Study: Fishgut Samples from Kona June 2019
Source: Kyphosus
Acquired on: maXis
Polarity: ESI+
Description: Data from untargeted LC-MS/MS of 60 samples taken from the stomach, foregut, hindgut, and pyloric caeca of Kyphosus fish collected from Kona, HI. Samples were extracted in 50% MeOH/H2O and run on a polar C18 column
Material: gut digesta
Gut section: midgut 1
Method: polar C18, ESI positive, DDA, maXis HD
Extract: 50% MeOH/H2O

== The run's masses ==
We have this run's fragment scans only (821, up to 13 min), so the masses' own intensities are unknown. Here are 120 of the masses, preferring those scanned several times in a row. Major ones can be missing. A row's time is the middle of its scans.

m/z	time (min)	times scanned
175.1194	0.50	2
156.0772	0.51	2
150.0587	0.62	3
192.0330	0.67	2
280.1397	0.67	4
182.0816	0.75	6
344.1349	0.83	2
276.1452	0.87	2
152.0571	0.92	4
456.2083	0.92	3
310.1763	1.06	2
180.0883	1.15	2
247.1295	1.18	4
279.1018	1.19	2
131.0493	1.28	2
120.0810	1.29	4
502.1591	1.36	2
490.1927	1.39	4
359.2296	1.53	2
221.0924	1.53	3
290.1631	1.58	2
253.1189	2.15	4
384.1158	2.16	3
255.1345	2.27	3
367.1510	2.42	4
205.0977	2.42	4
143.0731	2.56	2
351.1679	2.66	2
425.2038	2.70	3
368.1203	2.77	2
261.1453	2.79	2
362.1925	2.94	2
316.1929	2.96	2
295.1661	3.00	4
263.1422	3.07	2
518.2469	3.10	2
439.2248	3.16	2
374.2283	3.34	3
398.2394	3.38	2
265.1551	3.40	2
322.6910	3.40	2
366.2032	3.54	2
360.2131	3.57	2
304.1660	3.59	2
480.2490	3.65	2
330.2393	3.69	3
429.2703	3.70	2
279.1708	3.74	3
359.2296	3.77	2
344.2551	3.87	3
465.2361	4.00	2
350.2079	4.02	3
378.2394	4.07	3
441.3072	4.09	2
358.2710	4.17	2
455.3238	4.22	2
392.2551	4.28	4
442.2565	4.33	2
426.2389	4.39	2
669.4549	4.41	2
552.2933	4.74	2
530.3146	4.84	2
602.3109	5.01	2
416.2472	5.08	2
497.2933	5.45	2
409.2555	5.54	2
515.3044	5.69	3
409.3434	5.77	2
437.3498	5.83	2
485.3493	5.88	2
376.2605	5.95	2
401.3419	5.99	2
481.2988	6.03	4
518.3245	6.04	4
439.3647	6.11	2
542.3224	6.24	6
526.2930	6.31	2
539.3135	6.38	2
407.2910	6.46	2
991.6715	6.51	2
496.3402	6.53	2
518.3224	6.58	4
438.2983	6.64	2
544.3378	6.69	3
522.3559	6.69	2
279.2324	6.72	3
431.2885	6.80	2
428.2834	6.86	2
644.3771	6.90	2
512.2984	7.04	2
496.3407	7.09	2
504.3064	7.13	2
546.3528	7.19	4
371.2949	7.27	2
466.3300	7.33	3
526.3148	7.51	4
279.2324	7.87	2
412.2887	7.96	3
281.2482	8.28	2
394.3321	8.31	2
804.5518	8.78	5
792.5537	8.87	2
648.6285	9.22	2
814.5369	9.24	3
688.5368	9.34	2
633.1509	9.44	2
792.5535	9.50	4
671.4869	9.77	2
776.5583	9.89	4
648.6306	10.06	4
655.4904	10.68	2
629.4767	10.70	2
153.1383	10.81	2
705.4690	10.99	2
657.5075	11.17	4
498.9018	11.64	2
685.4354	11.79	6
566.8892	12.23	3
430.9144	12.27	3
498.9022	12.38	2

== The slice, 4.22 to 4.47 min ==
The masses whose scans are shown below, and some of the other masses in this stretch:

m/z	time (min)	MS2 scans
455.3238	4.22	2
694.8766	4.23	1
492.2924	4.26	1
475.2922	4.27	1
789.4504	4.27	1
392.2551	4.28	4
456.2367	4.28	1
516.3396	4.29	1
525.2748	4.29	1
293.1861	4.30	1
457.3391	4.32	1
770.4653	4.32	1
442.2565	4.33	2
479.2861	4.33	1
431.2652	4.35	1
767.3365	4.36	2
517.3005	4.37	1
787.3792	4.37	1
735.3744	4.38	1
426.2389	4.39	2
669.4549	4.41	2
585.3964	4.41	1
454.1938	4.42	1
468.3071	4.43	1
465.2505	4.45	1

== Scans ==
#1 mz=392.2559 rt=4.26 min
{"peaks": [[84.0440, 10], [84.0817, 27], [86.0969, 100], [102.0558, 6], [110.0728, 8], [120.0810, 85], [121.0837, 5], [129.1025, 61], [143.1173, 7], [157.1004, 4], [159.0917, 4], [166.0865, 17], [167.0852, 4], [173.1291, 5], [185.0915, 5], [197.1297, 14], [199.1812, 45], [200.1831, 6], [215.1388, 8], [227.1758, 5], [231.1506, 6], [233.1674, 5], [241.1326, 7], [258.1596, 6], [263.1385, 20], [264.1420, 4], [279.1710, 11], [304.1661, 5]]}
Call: Ion C21H34N3O4+, likely [M+H]+ of C21H33N3O4; structure open.
Possible structures for C21H33N3O4 [M+H]+ (probability):
  Leu-Leu-Phe, CC(C)CC(N)C(=O)NC(CC(C)C)C(=O)NC(Cc1ccccc1)C(=O)O, p=8%
  Leu-Phe-Leu, CC(C)CC(N)C(=O)NC(Cc1ccccc1)C(=O)NC(CC(C)C)C(=O)O, p=3%
  none of these, p=89%
Annotated peaks:
  84.0440 = C4H6NO+
  84.0817 = C5H10N+
  86.0969 = C5H12N+
  102.0558 = C4H8NO2+
  143.1173 = C7H15N2O+
  157.1004 = C12H13+
  159.0917 = C10H11N2+
  166.0865 = C9H12NO2+
  167.0852 = C13H11+
  173.1291 = C8H17N2O2+
  185.0915 = C8H13N2O3+
  197.1297 = C10H17N2O2+
  199.1812 = C11H23N2O+
  215.1388 = C10H19N2O3+
  227.1758 = C12H23N2O2+
  231.1506 = C14H19N2O+
  258.1596 = C15H20N3O+
  263.1385 = C14H19N2O3+
  279.1710 = C15H23N2O3+
  304.1661 = C16H22N3O3+ (loss of C5H12O)

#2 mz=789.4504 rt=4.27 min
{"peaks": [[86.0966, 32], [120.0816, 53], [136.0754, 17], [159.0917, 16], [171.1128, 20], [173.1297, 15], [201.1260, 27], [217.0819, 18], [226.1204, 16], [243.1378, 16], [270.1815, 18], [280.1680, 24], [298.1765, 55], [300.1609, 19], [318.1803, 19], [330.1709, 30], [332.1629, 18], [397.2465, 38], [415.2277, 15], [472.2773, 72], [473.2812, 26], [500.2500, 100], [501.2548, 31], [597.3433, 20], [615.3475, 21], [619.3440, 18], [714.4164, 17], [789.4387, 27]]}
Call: Neutral losses: C2H5NO2 to 714.4164. Fragments with one fitting formula: 159.0917 C10H11N2+, 86.0966 C5H12N+. No confident formula. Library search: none.

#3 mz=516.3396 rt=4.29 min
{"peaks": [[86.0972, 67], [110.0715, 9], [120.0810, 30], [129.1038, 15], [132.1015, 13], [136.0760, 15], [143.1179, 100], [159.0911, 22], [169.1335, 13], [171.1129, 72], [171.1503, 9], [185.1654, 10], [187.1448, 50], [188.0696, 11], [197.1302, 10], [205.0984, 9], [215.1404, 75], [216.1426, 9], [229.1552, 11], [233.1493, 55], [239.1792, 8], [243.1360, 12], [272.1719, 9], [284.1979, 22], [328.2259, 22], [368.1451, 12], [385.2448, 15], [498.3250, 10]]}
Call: Ion C24H46N5O7+, likely [M+H]+ of C24H45N5O7; structure open. Class: Carboxylic acids and derivatives.
Annotated peaks:
  86.0972 = C5H12N+
  110.0715 = C5H8N3+
  132.1015 = C6H14NO2+
  136.0760 = C8H10NO+
  143.1179 = C7H15N2O+
  159.0911 = C10H11N2+
  169.1335 = C9H17N2O+
  171.1129 = C8H15N2O2+
  171.1503 = C9H19N2O+
  185.1654 = C10H21N2O+
  187.1448 = C9H19N2O2+
  188.0696 = C9H8N4O+•
  205.0984 = C11H13N2O2+
  215.1404 = C10H19N2O3+
  229.1552 = C11H21N2O3+
  233.1493 = C10H21N2O4+
  239.1792 = C18H23+
  243.1360 = C14H17N3O+•
  272.1719 = C11H22N5O3+
  284.1979 = C14H26N3O3+
  328.2259 = C21H30NO2+
  385.2448 = C18H33N4O5+

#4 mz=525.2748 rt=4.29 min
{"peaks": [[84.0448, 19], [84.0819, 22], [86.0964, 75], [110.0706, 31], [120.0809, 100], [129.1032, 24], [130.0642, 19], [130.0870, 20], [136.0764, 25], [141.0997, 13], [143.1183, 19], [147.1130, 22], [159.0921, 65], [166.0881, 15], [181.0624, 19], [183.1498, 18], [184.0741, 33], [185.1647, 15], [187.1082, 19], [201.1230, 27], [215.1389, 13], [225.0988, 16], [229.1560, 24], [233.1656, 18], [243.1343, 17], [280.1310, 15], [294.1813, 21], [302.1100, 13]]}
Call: Fragments with one fitting formula: 159.0921 C10H11N2+, 147.1130 C6H15N2O2+, 143.1183 C7H15N2O+, 136.0764 C8H10NO+, 130.0870 C6H12NO2+, 110.0706 C5H8N3+, 86.0964 C5H12N+, 84.0448 C4H6NO+. No confident formula. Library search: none.

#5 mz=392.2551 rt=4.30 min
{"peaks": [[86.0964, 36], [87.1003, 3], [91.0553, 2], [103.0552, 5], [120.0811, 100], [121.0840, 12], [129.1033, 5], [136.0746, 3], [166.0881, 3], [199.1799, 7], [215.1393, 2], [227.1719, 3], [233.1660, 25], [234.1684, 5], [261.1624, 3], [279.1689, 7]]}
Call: [M+H]+ of C21H33N3O4; a weak lead is Phe-Leu-Ile, CCC(C)C(NC(=O)C(CC(C)C)NC(=O)C(N)Cc1ccccc1)C(=O)O or something close to it. Class: Polypeptides.
Annotated peaks:
  86.0964 = C5H12N+
  103.0552 = C8H7+
  199.1799 = C11H23N2O+
  233.1660 = C14H21N2O+

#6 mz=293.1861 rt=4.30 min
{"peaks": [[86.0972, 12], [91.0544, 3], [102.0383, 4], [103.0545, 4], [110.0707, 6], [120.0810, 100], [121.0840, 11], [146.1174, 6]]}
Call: Ion C16H25N2O3+, likely [M+H]+ of C16H24N2O3; structure open. Class: Carboxylic acids and derivatives.
Possible structures for C16H24N2O3 [M+H]+ (probability):
  COC(=O)C(CC(C)C)NC(=O)C(N)Cc1ccccc1, p=46%
  COC(=O)C(Cc1ccccc1)NC(=O)C(N)CC(C)C, p=7%
  CCC(C)C(NC(=O)C(N)Cc1ccccc1)C(=O)OC (in silico), p=3%
  none of these, p=44%
Annotated peaks:
  86.0972 = C5H12N+
  146.1174 = C7H16NO2+

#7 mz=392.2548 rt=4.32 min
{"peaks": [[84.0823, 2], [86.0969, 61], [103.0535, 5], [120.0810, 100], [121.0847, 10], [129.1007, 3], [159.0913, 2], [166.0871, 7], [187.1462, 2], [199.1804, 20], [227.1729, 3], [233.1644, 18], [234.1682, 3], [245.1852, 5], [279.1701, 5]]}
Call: [M+H]+ of C21H33N3O4; a weak lead is Phe-Leu-Ile, CCC(C)C(NC(=O)C(CC(C)C)NC(=O)C(N)Cc1ccccc1)C(=O)O or something close to it. Class: Polypeptides.
Annotated peaks:
  86.0969 = C5H12N+
  103.0535 = C8H7+
  166.0871 = C9H12NO2+
  199.1804 = C11H23N2O+
  233.1644 = C14H21N2O+
  245.1852 = C12H25N2O3+
  279.1701 = C15H23N2O3+

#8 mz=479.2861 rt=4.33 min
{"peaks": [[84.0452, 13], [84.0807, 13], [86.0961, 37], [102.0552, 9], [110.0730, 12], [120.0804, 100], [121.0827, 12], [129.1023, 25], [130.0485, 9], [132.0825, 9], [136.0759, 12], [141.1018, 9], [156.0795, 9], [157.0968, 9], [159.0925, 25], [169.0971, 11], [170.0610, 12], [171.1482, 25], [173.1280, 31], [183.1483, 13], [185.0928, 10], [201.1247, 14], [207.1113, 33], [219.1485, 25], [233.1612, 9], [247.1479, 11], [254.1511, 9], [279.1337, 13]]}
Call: Ion C24H39N4O6+, likely [M+H]+ of C24H38N4O6; structure open. A better scan would help confirm this.
Annotated peaks:
  84.0452 = C4H6NO+
  84.0807 = C5H10N+
  86.0961 = C5H12N+
  102.0552 = C4H8NO2+
  136.0759 = C8H10NO+
  141.1018 = C7H13N2O+
  157.0968 = C7H13N2O2+
  159.0925 = C10H11N2+
  169.0971 = C8H13N2O2+
  170.0610 = C11H8NO+
  173.1280 = C8H17N2O2+
  185.0928 = C8H13N2O3+
  201.1247 = C9H17N2O3+
  219.1485 = C13H19N2O+
  233.1612 = C9H21N4O3+
  247.1479 = C19H19+
  254.1511 = C12H20N3O3+
  279.1337 = C14H19N2O4+

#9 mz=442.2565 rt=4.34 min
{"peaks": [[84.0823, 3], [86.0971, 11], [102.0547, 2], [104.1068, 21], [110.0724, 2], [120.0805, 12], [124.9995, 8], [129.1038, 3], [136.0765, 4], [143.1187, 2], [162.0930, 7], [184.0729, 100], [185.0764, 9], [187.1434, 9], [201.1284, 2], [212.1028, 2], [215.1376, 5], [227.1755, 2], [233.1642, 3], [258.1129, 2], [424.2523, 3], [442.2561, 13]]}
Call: A weak lead: LPC 11:0;O, C19H40NO8P, [M+H]+.
Annotated peaks:
  86.0971 = C5H12N+
  104.1068 = C5H14NO+
  124.9995 = C2H6O4P+
  184.0729 = C5H15NO4P+
  442.2561 = C19H41NO8P+ precursor

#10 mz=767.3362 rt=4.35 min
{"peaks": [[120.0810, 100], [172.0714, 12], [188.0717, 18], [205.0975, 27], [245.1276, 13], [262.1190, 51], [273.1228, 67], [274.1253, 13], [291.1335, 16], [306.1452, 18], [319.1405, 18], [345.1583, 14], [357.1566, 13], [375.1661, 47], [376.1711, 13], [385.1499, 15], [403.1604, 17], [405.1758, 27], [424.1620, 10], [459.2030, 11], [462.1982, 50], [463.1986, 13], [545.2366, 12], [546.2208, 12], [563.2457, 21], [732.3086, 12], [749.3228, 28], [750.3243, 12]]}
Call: Neutral losses: H2O to 749.3228. Fragments with one fitting formula: 172.0714 C6H10N3O3+. No confident formula. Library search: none.

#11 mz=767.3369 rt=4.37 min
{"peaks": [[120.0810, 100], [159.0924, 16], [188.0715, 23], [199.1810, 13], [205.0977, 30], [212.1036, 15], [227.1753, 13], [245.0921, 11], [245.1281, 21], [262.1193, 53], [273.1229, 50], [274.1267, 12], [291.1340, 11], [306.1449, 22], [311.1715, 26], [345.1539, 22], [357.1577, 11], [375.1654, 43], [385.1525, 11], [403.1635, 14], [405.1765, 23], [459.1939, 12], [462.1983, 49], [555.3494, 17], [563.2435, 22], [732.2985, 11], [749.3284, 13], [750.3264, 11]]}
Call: Neutral losses: H2O to 749.3284, H2O + NH3 to 732.2985. No confident formula. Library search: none.

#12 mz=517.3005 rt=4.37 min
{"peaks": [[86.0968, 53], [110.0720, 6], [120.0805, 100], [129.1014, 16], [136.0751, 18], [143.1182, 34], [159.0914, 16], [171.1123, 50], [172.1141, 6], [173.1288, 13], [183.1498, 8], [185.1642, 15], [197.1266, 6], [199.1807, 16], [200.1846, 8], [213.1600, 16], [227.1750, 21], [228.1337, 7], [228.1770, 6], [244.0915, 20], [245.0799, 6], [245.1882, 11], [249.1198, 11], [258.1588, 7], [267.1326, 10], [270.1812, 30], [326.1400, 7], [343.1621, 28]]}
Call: Ion formula probably C25H42N4NaO6+. This ion alone may not settle the call.
Annotated peaks:
  86.0968 = C5H12N+
  110.0720 = C5H8N3+
  136.0751 = C8H10NO+
  143.1182 = C7H15N2O+
  159.0914 = C10H11N2+
  171.1123 = C8H15N2O2+
  173.1288 = C8H17N2O2+
  183.1498 = C10H19N2O+
  185.1642 = C10H21N2O+
  197.1266 = C8H18N2NaO2+
  199.1807 = C11H23N2O+
  213.1600 = C11H21N2O2+
  227.1750 = C12H23N2O2+
  244.0915 = C7H15N3NaO5+
  245.1882 = C15H26NaO+
  249.1198 = C8H17N4O5+
  258.1588 = C13H21N3NaO+
  267.1326 = C11H20N2NaO4+
  270.1812 = C13H24N3O3+

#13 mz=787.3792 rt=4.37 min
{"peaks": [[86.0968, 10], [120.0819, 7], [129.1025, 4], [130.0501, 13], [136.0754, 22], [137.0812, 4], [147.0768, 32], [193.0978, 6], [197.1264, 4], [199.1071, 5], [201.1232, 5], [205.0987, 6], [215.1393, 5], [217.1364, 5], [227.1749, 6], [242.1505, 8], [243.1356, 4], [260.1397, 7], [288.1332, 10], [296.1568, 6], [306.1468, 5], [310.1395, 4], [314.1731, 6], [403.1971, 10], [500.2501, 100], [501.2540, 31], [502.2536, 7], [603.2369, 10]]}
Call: Fragments with one fitting formula: 147.0768 C5H11N2O3+, 130.0501 C5H8NO3+, 86.0968 C5H12N+. No confident formula. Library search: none.

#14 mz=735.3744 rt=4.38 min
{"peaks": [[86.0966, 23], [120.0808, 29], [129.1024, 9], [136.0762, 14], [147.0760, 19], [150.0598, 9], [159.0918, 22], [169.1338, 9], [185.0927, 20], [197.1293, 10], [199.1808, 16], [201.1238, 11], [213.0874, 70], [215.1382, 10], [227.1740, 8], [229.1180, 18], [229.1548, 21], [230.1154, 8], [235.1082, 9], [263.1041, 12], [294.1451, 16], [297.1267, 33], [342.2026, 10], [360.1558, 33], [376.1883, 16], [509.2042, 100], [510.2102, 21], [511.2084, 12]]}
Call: Ion C35H55N6O9S+, likely [M+H]+ of C35H54N6O9S; structure open. Class: Polypeptides.
Possible structures for C35H54N6O9S [M+H]+ (probability):
  CCC(C)C(NC(=O)C(N)CC(C)C)C(=O)N1CCCC1C(=O)NC(CC(=O)O)C(=O)NC(Cc1ccccc1)C(=O)NC(CCSC)C(=O)O (in silico), p=7%
  CCC(C)C(N)C(=O)NC(C(=O)N1CCCC1C(=O)NC(CC(=O)O)C(=O)NC(Cc1ccccc1)C(=O)NC(CCSC)C(=O)O)C(C)CC (in silico), p=5%
  none of these, p=88%
Annotated peaks:
  86.0966 = C5H12N+
  136.0762 = C8H10NO+
  147.0760 = C5H11N2O3+
  159.0918 = C10H11N2+
  169.1338 = C9H17N2O+
  185.0927 = C8H13N2O3+
  197.1293 = C10H17N2O2+
  199.1808 = C11H23N2O+
  201.1238 = C9H17N2O3+
  229.1180 = C10H17N2O4+
  229.1548 = C11H21N2O3+
  235.1082 = C12H15N2O3+
  294.1451 = C14H20N3O4+
  342.2026 = C16H28N3O5+
  509.2042 = C18H33N6O9S+

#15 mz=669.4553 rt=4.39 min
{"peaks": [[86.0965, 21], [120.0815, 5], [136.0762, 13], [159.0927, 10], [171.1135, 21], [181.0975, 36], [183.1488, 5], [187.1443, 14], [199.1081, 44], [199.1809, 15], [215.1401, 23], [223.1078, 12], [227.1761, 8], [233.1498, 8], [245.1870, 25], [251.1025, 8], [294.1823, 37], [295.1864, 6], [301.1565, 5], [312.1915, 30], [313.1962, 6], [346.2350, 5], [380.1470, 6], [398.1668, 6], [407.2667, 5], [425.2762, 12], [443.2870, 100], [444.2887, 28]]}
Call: Ion C33H61N6O8+, likely [M+H]+ of C33H60N6O8; structure open.
Annotated peaks:
  86.0965 = C5H12N+
  136.0762 = C8H10NO+
  159.0927 = C10H11N2+
  171.1135 = C8H15N2O2+
  181.0975 = C9H13N2O2+
  183.1488 = C10H19N2O+
  187.1443 = C9H19N2O2+
  199.1081 = C9H15N2O3+
  199.1809 = C11H23N2O+
  215.1401 = C10H19N2O3+
  223.1078 = C11H15N2O3+
  227.1761 = C12H23N2O2+
  233.1498 = C10H21N2O4+
  245.1870 = C12H25N2O3+
  251.1025 = C12H15N2O4+
  294.1823 = C15H24N3O3+
  301.1565 = C17H21N2O3+
  312.1915 = C15H26N3O4+
  346.2350 = C16H32N3O5+
  398.1668 = C16H24N5O7+
  425.2762 = C21H37N4O5+
  443.2870 = C21H39N4O6+

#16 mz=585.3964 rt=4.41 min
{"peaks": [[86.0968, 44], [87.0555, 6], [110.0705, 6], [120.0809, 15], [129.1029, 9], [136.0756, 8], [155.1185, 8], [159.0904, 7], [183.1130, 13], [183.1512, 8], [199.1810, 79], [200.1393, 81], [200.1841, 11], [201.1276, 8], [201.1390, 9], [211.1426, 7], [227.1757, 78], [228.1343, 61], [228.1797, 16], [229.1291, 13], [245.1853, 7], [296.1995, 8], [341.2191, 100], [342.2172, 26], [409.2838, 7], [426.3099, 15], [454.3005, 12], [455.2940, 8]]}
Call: Ion C28H53N6O7+, likely [M+H]+ of C28H52N6O7; structure open.
Annotated peaks:
  86.0968 = C5H12N+
  87.0555 = C3H7N2O+
  110.0705 = C5H8N3+
  136.0756 = C8H10NO+
  155.1185 = C8H15N2O+
  183.1130 = C9H15N2O2+
  199.1810 = C11H23N2O+
  200.1393 = C9H18N3O2+
  201.1276 = C14H17O+
  201.1390 = C13H17N2+
  227.1757 = C12H23N2O2+
  228.1343 = C10H18N3O3+
  229.1291 = C9H17N4O3+
  245.1853 = C12H25N2O3+
  341.2191 = C16H29N4O4+
  342.2172 = C17H30N2O5+•
  454.3005 = C22H40N5O5+

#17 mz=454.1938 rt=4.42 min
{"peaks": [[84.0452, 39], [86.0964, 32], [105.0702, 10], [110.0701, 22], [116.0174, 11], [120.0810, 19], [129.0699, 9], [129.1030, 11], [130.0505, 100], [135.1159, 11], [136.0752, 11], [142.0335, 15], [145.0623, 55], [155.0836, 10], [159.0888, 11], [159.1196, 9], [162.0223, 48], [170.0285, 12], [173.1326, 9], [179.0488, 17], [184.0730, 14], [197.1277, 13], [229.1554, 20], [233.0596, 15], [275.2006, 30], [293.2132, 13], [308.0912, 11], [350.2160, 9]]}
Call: Fragments with one fitting formula: 173.1326 C13H17+, 130.0505 C5H8NO3+, 129.0699 C10H9+, 105.0702 C8H9+, 86.0964 C5H12N+, 84.0452 C4H6NO+. No confident formula. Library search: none.

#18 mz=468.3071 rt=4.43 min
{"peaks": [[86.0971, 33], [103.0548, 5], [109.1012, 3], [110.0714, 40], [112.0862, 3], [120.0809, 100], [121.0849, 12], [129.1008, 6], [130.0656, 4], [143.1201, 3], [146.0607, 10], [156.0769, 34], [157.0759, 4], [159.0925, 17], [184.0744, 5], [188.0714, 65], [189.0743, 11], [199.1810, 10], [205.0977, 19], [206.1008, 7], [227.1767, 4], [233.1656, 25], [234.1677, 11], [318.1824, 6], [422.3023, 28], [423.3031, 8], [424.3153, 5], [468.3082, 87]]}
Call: The ion is C24H42N3O6+. A better scan would help confirm this.
Possible structures for C24H41N3O6 [M+H]+ (probability):
  O=C(O)CCCCCCCCCCCCCCCC(O)C(=O)NC(Cc1cnc[nH]1)C(=O)O (in silico), p=8%
  CCCCCCCCC1OOC(CCCCCCCC(=O)NC(Cc2cnc[nH]2)C(=O)O)O1 (in silico), p=4%
  none of these, p=88%
Annotated peaks:
  86.0971 = C5H12N+
  103.0548 = C8H7+
  110.0714 = C5H8N3+
  146.0607 = C9H8NO+
  156.0769 = C6H10N3O2+
  157.0759 = C10H9N2+
  159.0925 = C10H11N2+
  188.0714 = C11H10NO2+
  199.1810 = C11H23N2O+
  205.0977 = C11H13N2O2+
  227.1767 = C12H23N2O2+
  233.1656 = C14H21N2O+
  422.3023 = C23H40N3O4+ (loss of CH2O2)
  424.3153 = C23H42N3O4+ (loss of CO2)
  468.3082 = C24H42N3O6+ precursor

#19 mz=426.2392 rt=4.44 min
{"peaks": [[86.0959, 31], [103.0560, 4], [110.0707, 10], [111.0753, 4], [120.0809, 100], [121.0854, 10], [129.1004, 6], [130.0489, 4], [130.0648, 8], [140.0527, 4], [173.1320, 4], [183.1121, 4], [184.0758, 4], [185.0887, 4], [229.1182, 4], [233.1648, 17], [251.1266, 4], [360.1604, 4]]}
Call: Ion C24H32N3O4+, likely [M+H]+ of C24H31N3O4; structure open. Class: Polypeptides.
Possible structures for C24H31N3O4 [M+H]+ (probability):
  Phe-Leu-Phe, CC(C)CC(NC(=O)C(N)Cc1ccccc1)C(=O)NC(Cc1ccccc1)C(=O)O, p=25%
  Leu-Phe-Phe, CC(C)CC(N)C(=O)NC(Cc1ccccc1)C(=O)NC(Cc1ccccc1)C(=O)O, p=14%
  Phe-Phe-Leu, CC(C)CC(NC(=O)C(Cc1ccccc1)NC(=O)C(N)Cc1ccccc1)C(=O)O, p=4%
  Phe-Ile-Phe, CCC(C)C(NC(=O)C(N)Cc1ccccc1)C(=O)NC(Cc1ccccc1)C(=O)O, p=3%
  none of these, p=54%
Annotated peaks:
  86.0959 = C5H12N+
  110.0707 = C5H8N3+
  130.0648 = C9H8N+
  233.1648 = C14H21N2O+

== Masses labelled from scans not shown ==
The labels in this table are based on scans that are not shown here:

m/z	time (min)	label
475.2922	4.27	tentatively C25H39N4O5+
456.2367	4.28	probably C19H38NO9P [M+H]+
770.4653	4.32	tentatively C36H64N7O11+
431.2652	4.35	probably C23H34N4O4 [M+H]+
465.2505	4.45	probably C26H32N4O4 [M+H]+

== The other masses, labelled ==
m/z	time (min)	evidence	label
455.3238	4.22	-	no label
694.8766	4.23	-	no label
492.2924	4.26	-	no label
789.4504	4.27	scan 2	no label
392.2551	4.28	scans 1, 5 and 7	tentatively Phe-Leu-Ile or an isomer, C21H33N3O4 [M+H]+
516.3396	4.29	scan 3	probably C24H45N5O7 [M+H]+
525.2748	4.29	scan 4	no label
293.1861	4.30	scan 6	probably C16H24N2O3 [M+H]+
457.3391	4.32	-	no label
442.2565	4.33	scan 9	tentatively LPC 11:0;O, C19H40NO8P [M+H]+
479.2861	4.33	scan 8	probably C24H38N4O6 [M+H]+
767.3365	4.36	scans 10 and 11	no label
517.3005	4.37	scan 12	tentatively C25H42N4NaO6+
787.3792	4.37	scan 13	no label
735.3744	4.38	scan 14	probably C35H54N6O9S [M+H]+
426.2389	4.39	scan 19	probably C24H31N3O4 [M+H]+
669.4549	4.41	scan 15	probably C33H60N6O8 [M+H]+
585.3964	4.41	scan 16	probably C28H52N6O7 [M+H]+
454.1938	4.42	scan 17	no label
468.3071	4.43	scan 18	probably C24H42N3O6+